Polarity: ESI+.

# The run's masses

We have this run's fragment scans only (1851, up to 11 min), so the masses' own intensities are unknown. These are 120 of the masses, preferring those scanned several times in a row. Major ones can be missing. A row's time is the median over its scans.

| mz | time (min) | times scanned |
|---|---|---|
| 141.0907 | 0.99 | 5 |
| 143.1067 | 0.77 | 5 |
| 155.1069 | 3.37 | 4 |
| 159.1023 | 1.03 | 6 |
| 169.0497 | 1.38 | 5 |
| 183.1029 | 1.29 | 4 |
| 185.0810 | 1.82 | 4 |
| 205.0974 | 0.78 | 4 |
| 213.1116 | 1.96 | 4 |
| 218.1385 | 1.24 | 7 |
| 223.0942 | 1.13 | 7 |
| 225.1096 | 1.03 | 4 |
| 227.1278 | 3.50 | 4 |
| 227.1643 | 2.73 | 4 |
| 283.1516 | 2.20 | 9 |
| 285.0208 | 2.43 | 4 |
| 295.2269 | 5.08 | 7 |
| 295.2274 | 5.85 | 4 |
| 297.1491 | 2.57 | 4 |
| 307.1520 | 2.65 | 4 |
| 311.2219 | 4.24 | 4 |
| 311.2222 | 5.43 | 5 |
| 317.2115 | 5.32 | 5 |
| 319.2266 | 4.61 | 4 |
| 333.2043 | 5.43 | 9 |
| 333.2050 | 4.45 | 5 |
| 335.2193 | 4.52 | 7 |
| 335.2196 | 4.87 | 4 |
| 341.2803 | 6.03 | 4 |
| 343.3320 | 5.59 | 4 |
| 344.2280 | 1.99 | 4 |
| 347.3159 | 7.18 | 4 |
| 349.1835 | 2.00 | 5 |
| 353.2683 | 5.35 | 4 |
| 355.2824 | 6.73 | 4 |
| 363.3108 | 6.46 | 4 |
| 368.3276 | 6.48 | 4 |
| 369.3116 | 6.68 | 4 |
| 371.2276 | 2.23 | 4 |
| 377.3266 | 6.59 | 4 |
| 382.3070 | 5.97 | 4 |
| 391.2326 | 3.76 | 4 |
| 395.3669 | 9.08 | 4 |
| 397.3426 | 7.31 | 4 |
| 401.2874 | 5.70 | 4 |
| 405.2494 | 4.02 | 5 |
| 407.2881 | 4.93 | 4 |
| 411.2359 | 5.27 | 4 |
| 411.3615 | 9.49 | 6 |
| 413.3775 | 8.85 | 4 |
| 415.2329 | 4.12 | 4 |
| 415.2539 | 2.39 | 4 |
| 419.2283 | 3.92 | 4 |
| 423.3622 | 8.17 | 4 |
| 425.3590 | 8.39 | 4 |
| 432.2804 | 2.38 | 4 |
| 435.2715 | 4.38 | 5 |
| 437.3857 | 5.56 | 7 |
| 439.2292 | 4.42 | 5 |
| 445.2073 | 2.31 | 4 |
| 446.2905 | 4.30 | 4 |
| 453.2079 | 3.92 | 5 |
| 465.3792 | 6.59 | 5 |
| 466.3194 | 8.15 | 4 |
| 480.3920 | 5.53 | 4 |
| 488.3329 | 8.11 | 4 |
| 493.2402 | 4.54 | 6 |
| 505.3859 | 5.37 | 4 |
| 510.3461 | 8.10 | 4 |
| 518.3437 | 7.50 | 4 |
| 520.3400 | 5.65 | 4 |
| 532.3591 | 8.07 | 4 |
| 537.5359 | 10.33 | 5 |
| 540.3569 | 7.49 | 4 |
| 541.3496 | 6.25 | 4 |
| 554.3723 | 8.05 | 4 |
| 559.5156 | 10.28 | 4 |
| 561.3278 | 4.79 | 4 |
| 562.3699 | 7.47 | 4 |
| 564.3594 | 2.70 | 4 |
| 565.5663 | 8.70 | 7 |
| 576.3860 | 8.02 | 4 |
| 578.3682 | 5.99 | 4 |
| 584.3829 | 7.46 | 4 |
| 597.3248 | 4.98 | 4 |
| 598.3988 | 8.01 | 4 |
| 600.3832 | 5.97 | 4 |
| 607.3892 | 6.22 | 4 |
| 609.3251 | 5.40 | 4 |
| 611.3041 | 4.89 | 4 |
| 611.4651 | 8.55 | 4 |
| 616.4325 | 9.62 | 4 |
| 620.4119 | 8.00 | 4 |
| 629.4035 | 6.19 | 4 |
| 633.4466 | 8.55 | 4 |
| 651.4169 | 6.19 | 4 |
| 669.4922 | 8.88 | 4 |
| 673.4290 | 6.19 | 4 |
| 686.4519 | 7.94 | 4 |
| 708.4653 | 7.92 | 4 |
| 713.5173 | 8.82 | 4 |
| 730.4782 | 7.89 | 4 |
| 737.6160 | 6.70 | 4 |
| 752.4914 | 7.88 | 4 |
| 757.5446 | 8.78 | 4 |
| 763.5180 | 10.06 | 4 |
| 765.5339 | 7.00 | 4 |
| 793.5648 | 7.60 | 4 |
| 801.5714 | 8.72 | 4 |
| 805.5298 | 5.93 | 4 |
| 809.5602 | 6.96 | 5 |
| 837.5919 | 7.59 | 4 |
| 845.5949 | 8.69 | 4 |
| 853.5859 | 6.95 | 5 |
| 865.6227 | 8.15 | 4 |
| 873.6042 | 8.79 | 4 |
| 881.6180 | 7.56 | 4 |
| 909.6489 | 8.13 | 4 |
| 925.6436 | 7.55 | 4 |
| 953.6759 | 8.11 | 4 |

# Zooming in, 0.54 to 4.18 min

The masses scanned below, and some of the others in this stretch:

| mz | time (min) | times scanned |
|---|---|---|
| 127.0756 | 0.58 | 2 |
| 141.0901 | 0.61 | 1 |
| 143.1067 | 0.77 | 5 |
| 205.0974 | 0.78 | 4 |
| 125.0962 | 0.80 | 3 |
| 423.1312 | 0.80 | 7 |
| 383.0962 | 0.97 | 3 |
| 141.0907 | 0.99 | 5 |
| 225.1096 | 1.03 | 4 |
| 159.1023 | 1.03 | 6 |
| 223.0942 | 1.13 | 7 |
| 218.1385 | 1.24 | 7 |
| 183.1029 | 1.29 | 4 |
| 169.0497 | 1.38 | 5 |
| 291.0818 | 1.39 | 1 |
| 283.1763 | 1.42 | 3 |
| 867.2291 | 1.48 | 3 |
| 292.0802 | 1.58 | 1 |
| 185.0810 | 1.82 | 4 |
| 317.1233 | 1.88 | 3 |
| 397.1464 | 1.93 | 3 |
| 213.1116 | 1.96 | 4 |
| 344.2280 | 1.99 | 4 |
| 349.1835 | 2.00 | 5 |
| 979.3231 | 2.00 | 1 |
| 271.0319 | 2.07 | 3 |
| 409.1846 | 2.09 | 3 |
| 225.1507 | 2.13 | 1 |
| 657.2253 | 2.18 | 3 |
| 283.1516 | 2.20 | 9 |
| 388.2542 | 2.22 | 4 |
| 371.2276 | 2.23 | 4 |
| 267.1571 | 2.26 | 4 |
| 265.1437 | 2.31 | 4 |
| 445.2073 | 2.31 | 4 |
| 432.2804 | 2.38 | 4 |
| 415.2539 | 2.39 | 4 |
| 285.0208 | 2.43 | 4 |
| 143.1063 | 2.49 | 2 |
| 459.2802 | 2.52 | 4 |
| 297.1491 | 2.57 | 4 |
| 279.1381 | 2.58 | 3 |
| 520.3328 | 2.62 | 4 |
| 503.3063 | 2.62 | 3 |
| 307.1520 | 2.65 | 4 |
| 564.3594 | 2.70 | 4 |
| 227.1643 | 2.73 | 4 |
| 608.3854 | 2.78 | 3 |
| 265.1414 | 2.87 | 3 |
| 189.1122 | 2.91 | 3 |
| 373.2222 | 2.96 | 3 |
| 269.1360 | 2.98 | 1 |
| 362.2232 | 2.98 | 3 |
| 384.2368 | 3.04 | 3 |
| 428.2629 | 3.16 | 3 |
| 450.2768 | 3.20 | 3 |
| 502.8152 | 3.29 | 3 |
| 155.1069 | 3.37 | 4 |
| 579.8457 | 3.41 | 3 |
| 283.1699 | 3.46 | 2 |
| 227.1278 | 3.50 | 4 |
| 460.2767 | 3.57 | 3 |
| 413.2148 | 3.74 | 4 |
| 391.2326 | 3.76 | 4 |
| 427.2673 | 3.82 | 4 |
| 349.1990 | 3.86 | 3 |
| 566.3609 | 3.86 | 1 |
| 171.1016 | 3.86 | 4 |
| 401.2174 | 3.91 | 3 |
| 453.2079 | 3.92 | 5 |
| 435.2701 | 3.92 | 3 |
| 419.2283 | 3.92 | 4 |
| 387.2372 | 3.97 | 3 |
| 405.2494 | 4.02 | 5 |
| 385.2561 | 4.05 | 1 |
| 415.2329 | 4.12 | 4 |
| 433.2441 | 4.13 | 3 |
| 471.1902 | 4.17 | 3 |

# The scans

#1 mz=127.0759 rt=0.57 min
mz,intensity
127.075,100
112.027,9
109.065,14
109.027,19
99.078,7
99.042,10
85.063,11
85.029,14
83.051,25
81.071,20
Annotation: Best ion formula, uncertain: C7H11O2+. This scan alone may not settle the call.

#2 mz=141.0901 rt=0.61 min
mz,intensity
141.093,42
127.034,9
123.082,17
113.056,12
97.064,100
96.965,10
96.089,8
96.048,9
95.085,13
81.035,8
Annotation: Neutral losses: CH2O2 to 95.085. Low-mass fragments fit 97.064 C6H9O+, 95.085 C7H11+. No confident formula. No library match.

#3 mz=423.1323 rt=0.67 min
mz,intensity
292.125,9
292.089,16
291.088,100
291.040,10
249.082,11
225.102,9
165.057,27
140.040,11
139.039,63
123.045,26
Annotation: Neutral losses: C5H8O4 to 291.088. Low-mass fragments fit 139.039 C7H7O3+. No confident formula. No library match.

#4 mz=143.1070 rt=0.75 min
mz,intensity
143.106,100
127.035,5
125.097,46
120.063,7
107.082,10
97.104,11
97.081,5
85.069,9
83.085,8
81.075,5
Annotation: Ion formula C8H15O2+; adduct and structure open. This scan alone may not settle the call.

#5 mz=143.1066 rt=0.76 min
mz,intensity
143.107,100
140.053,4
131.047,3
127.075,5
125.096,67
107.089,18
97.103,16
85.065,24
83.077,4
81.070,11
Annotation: Likely formula C8H14O2 ([M+H]+, ion C8H15O2+). This scan alone may not settle the call.
Peaks:
81.070 C6H9+ (C2H6O2 lost)
85.065 C5H9O+ (C3H6O lost)
125.096 C8H13O+ (H2O lost)
127.075 C7H11O2+ (CH4 lost)
143.107 precursor

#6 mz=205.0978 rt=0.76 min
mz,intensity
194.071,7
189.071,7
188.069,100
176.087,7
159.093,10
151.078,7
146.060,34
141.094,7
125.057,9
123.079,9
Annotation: Likely formula C11H12N2O2 ([M+H]+, ion C11H13N2O2+).

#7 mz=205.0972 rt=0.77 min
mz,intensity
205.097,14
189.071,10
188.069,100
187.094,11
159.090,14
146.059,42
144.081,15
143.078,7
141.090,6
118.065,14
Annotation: Likely formula C11H12N2O2 ([M+H]+, ion C11H13N2O2+). This scan alone may not settle the call.
Peaks:
118.065 C8H8N+ (C3H5NO2 lost)
144.081 C10H10N+ (CH3NO2 lost)
188.069 C11H10NO2+ (NH3 lost)
205.097 precursor
Structure candidates for C11H12N2O2 [M+H]+, most likely first:
Tryptophan, NC(Cc1c[nH]c2ccccc12)C(=O)O (0.16)
2-(1H-indol-3-ylmethylamino)acetic acid, O=C(O)CNCc1c[nH]c2ccccc12 (0.09)
none of these (0.75)

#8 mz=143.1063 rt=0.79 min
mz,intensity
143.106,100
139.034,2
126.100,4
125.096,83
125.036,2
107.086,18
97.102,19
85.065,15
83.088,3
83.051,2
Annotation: Likely formula C8H14O2 ([M+H]+, ion C8H15O2+). This scan alone may not settle the call.
Peaks:
85.065 C5H9O+ (C3H6O lost)
97.102 C7H13+ (CH2O2 lost)
125.096 C8H13O+ (H2O lost)
143.106 precursor
Structure candidates for C8H14O2 [M+H]+, most likely first:
CCCC1CCCC(=O)O1 (0.07)
gamma-Octanolactone, CCCCC1CCC(=O)O1 (0.03)
4-hydroxy-6-methylhept-3-en-2-one, CC(=O)C=C(O)CC(C)C (0.03)
none of these (0.87)

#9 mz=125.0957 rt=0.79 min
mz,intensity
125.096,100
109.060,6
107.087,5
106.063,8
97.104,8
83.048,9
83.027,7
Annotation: Comes out with scan 5, and together they fit one molecule, C8H14O2, as [M+H]+ there and [M+H-H2O]+ here. That would make the ion C8H13O+.

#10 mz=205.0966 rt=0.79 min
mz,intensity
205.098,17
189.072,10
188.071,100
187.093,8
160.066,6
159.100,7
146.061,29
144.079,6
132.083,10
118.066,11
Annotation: Likely formula C11H12N2O2 ([M+H]+, ion C11H13N2O2+). This scan alone may not settle the call.
Peaks:
188.071 C11H10NO2+ (NH3 lost)
205.098 precursor
Structure candidates for C11H12N2O2 [M+H]+, most likely first:
2-(1H-indol-3-ylmethylamino)acetic acid, O=C(O)CNCc1c[nH]c2ccccc12 (0.38)
Tryptophan, NC(Cc1c[nH]c2ccccc12)C(=O)O (0.10)
none of these (0.52)

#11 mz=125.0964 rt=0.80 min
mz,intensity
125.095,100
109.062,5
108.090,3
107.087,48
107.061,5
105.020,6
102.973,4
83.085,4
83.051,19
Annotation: Elutes with scan 5, and the two masses fit one molecule, C8H14O2, as [M+H]+ there and [M+H-H2O]+ here. So this ion is probably C8H13O+.

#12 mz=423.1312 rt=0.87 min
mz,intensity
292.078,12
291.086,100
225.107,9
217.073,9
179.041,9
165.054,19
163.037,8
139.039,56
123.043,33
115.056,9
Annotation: Low-mass fragments fit 139.039 C7H7O3+. No confident formula. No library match.

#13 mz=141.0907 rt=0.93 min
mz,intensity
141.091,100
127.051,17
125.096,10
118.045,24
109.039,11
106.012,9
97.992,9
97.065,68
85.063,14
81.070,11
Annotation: Likely formula C8H12O2 ([M+H]+, ion C8H13O2+).

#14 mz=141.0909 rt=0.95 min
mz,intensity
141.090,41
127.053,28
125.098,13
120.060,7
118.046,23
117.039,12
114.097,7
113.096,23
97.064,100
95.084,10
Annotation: Ion formula C8H13O2+; adduct and structure open. This scan alone may not settle the call.
Peaks:
97.064 C6H9O+ (C2H4O lost)
113.096 C7H13O+ (CO lost)
141.090 precursor

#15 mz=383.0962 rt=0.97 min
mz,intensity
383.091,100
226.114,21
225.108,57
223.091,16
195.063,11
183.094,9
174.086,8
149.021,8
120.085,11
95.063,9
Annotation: Low-mass fragments fit 174.086 C6H12N3O3+. No confident formula. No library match.

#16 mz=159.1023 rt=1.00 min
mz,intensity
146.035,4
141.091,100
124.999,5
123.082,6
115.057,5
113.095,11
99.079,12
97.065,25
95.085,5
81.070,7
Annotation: Likely formula C8H14O3 ([M+H]+, ion C8H15O3+).
Peaks:
81.070 C6H9+ (C2H6O3 lost)
95.085 C7H11+ (CH2O2 + H2O lost)
97.065 C6H9O+ (C2H6O2 lost)
99.079 C6H11O+ (C2H4O2 lost)
113.095 C7H13O+ (CH2O2 lost)
141.091 C8H13O2+ (H2O lost)
Structure candidates for C8H14O3 [M+H]+, most likely first:
7-keto-n-caprylic acid, CC(=O)CCCCCC(=O)O (0.10)
none of these (0.90)

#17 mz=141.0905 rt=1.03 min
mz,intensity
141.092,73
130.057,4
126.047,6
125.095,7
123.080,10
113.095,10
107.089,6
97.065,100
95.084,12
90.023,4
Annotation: Ion formula C8H13O2+; adduct and structure open. This scan alone may not settle the call.
Peaks:
97.065 C6H9O+ (C2H4O lost)
113.095 C7H13O+ (CO lost)
123.080 C8H11O+ (H2O lost)
141.092 precursor

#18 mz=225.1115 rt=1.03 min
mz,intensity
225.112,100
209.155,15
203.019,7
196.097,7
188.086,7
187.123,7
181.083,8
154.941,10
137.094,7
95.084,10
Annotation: Best ion formula, uncertain: C12H17O4+. This scan alone may not settle the call.

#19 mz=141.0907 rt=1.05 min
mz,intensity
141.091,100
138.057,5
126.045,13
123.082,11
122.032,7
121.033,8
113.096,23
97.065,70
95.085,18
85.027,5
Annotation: Likely formula C8H12O2 ([M+H]+, ion C8H13O2+). This scan alone may not settle the call.
Peaks:
95.085 C7H11+ (CH2O2 lost)
97.065 C6H9O+ (C2H4O lost)
113.096 C7H13O+ (CO lost)
141.091 precursor

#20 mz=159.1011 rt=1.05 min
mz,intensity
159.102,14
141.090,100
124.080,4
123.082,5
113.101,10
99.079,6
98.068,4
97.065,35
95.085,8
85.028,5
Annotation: Ion formula C8H15O3+; adduct and structure open. This scan alone may not settle the call.

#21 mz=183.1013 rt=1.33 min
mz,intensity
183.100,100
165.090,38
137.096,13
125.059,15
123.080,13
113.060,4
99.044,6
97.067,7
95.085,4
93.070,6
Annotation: Ion formula C10H15O3+; adduct and structure open.
Peaks:
93.070 C7H9+ (C3H6O3 lost)
95.085 C7H11+ (C3H4O3 lost)
99.044 C5H7O2+ (C5H8O lost)
113.060 C6H9O2+ (C4H6O lost)
123.080 C8H11O+ (C2H4O2 lost)
125.059 C7H9O2+ (C3H6O lost)
137.096 C9H13O+ (CH2O2 lost)
165.090 C10H13O2+ (H2O lost)
183.100 precursor

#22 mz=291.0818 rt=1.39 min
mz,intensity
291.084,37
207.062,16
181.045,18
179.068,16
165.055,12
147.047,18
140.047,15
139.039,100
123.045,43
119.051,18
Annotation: Low-mass fragments fit 139.039 C7H7O3+. No confident formula. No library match.

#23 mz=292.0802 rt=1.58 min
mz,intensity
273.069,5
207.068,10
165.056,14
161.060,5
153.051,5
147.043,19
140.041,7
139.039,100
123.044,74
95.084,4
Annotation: Low-mass fragments fit 139.039 C7H7O3+, 123.044 C7H7O2+. Candidate ion formulas, none certain: C14H14NO6+, score 0.38. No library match.

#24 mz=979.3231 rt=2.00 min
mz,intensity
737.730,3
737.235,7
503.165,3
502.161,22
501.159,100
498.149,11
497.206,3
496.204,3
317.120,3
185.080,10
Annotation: Ion formula C40H60NaO26+; adduct and structure open.
Peaks:
185.080 C9H13O4+
498.149 C24H27NaO10+•
737.235 C27H45O23+

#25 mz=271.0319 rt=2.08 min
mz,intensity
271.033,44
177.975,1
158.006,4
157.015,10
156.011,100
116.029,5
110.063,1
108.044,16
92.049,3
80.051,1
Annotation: C9H10N4O2S2, seen as [M+H]+. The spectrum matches sulfamethizole, Cc1nnc(NS(=O)(=O)c2ccc(N)cc2)s1 (MSI level 2).
Peaks:
92.049 C6H6N+
108.044 C6H6NO+
156.011 C6H6NO2S+
271.033 precursor

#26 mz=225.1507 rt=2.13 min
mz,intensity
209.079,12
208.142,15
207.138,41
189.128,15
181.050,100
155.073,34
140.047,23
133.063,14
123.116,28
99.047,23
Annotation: No confident formula. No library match.

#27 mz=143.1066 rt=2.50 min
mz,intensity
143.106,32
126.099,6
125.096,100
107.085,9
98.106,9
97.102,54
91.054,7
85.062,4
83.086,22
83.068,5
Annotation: Likely formula C8H14O2 ([M+H]+, ion C8H15O2+).
Peaks:
83.086 C6H11+ (C2H4O2 lost)
91.054 C7H7+
97.102 C7H13+ (CH2O2 lost)
107.085 C8H11+ (2 H2O lost)
125.096 C8H13O+ (H2O lost)
143.106 precursor
Structure candidates for C8H14O2 [M+H]+, most likely first:
CCCC1CCCC(=O)O1 (0.21)
gamma-Octanolactone, CCCCC1CCC(=O)O1 (0.12)
none of these (0.67)

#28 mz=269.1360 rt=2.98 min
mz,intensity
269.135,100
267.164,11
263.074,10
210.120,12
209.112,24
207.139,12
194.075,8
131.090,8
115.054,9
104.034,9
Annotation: Low-mass fragments fit 115.054 C9H7+, 104.034 C3H6NO3+. No confident formula. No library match.

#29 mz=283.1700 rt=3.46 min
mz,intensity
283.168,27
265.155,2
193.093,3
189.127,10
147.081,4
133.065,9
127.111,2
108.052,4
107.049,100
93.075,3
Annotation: Ion formula C19H23O2+; adduct and structure open.
Peaks:
107.049 C7H7O+
133.065 C9H9O+
189.127 C13H17O+ (C6H6O lost)
283.168 precursor
Structure candidates for C19H24O3 [M+H-H2O]+, most likely first:
Centrolobol, Oc1ccc(CCCCC(O)CCc2ccc(O)cc2)cc1 (0.10)
none of these (0.90)

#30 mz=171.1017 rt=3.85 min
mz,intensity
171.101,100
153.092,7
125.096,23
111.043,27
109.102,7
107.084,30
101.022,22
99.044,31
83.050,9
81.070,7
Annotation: Likely formula C9H14O3 ([M+H]+, ion C9H15O3+).
Peaks:
81.070 C6H9+ (C3H6O3 lost)
99.044 C5H7O2+ (C4H8O lost)
101.022 C4H5O3+ (C5H10 lost)
111.043 C6H7O2+ (C3H8O lost)
125.096 C8H13O+ (CH2O2 lost)
171.101 precursor

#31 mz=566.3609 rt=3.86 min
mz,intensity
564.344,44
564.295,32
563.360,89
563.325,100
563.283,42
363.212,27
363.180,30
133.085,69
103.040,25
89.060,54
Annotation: Low-mass fragments fit 103.040 C4H7O3+, 89.060 C4H9O2+. Possible markers: 89.060 (polyethylene glycol unit). No confident formula. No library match.

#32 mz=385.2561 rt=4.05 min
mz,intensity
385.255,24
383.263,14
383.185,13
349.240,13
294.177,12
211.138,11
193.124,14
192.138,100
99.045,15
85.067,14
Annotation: No confident formula. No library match.

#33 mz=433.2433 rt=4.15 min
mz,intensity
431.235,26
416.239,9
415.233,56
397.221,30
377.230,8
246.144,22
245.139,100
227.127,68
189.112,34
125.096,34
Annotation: Best ion formula, uncertain: C21H37O9+.
Peaks:
125.096 C8H13O+
189.112 C9H17O4+
227.127 C12H19O4+
245.139 C12H21O5+
397.221 C21H33O7+ (2 H2O lost)
415.233 C21H35O8+ (H2O lost)

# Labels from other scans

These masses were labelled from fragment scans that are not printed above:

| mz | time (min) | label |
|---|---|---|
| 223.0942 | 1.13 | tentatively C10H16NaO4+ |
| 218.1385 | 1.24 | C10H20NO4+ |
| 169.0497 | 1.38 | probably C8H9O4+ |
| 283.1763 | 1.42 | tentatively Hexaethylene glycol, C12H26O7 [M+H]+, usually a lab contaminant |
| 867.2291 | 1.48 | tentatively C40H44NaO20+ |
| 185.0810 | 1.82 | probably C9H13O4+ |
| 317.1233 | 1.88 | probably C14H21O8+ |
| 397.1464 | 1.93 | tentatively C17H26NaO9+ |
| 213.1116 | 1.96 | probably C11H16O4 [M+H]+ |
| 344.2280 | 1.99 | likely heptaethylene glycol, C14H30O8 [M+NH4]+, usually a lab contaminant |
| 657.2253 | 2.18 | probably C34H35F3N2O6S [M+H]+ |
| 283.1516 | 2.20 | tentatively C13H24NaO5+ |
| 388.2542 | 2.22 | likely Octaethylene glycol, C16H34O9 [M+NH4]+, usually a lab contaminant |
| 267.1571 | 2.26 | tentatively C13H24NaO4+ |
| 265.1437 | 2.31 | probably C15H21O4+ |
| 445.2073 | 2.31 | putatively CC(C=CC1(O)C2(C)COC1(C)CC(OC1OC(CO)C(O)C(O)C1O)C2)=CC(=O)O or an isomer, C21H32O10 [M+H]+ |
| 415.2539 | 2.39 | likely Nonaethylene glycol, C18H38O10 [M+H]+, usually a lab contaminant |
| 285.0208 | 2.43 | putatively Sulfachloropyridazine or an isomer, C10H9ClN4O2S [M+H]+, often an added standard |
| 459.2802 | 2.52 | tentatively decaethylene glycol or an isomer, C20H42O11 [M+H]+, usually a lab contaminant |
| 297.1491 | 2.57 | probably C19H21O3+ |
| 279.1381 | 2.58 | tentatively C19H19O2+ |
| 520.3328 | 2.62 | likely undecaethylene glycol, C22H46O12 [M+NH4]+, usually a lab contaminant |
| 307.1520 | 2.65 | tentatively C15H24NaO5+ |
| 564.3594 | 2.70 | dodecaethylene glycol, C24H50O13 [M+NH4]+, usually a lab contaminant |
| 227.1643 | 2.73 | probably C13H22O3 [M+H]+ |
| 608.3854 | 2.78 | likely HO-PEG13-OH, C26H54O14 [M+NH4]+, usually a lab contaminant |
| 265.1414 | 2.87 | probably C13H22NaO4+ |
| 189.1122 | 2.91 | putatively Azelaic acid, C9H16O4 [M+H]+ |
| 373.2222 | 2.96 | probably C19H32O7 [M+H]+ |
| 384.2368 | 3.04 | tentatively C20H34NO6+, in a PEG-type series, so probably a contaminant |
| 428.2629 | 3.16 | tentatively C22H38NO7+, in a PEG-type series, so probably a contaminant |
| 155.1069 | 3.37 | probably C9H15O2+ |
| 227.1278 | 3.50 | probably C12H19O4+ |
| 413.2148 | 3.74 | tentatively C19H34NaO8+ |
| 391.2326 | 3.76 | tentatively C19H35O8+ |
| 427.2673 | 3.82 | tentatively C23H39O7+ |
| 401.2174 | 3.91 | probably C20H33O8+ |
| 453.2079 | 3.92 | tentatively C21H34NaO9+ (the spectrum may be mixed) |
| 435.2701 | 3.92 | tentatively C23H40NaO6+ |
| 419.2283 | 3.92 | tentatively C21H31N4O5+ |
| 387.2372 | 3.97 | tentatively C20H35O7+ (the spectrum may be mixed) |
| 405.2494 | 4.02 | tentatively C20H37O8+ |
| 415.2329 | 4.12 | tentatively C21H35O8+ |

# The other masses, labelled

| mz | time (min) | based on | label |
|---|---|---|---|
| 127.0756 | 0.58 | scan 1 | tentatively C7H11O2+ |
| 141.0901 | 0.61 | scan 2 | unknown |
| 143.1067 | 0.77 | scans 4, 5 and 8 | probably C8H14O2 [M+H]+ |
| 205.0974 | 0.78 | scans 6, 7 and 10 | probably C11H12N2O2 [M+H]+ |
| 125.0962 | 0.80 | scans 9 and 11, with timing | probably [M+H-H2O]+ of the molecule that gives 143.1067 (C8H14O2) |
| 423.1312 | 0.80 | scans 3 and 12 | unknown |
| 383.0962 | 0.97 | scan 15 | unknown |
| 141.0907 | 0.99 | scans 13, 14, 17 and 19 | probably C8H12O2 [M+H]+ |
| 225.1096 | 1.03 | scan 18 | tentatively C12H17O4+ |
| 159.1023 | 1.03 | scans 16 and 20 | probably C8H14O3 [M+H]+ |
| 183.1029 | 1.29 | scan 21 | C10H15O3+ |
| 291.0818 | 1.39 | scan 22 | unknown |
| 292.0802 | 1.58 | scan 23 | unknown |
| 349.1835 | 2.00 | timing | probably [M+Na]+ of the molecule that gives 344.2280 (likely heptaethylene glycol), usually a lab contaminant |
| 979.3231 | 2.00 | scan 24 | C40H60NaO26+ |
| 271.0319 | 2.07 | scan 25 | putatively sulfamethizole, C9H10N4O2S2 [M+H]+, often an added standard |
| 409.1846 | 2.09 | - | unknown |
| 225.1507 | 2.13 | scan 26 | unknown |
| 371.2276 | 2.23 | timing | probably [M+H]+ of the molecule that gives 388.2542 (likely Octaethylene glycol), usually a lab contaminant |
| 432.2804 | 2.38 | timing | probably [M+NH4]+ of the molecule that gives 415.2539 (likely Nonaethylene glycol), usually a lab contaminant |
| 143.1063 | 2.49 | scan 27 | probably C8H14O2 [M+H]+ |
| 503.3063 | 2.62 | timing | probably [M+H]+ of the molecule that gives 520.3328 (likely undecaethylene glycol), usually a lab contaminant |
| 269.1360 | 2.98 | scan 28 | unknown |
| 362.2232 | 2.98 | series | probably an ethoxylated polymer, in a series 44.026 Da apart in neutral mass |
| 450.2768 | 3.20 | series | probably an ethoxylated polymer, in a series 44.026 Da apart in neutral mass |
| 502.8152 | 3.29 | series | probably an ethoxylated polymer, in a series 44.026 Da apart in neutral mass |
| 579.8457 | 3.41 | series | probably an ethoxylated polymer, in a series 44.026 Da apart in neutral mass |
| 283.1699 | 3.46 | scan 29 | C19H23O2+ |
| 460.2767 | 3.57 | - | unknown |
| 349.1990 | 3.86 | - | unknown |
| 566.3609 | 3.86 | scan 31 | unknown |
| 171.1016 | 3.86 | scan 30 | probably C9H14O3 [M+H]+ |
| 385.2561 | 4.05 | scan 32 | unknown |
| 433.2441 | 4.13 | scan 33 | tentatively C21H37O9+ |
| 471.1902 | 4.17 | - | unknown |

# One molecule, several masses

- At 0.77 min, 2 masses probably come from one molecule, C8H14O2: 143.1067 [M+H]+ and 125.0962 [M+H-H2O]+.
- At 1.99 min, 2 masses probably come from one molecule, likely heptaethylene glycol (C14H30O8), usually a lab contaminant: 344.2280 [M+NH4]+ and 349.1835 [M+Na]+.
- At 2.22 min, 2 masses probably come from one molecule, likely Octaethylene glycol (C16H34O9), usually a lab contaminant: 388.2542 [M+NH4]+ and 371.2276 [M+H]+.
- At 2.39 min, 2 masses probably come from one molecule, likely Nonaethylene glycol (C18H38O10), usually a lab contaminant: 415.2539 [M+H]+ and 432.2804 [M+NH4]+.
- At 2.62 min, 2 masses probably come from one molecule, likely undecaethylene glycol (C22H46O12), usually a lab contaminant: 520.3328 [M+NH4]+ and 503.3063 [M+H]+.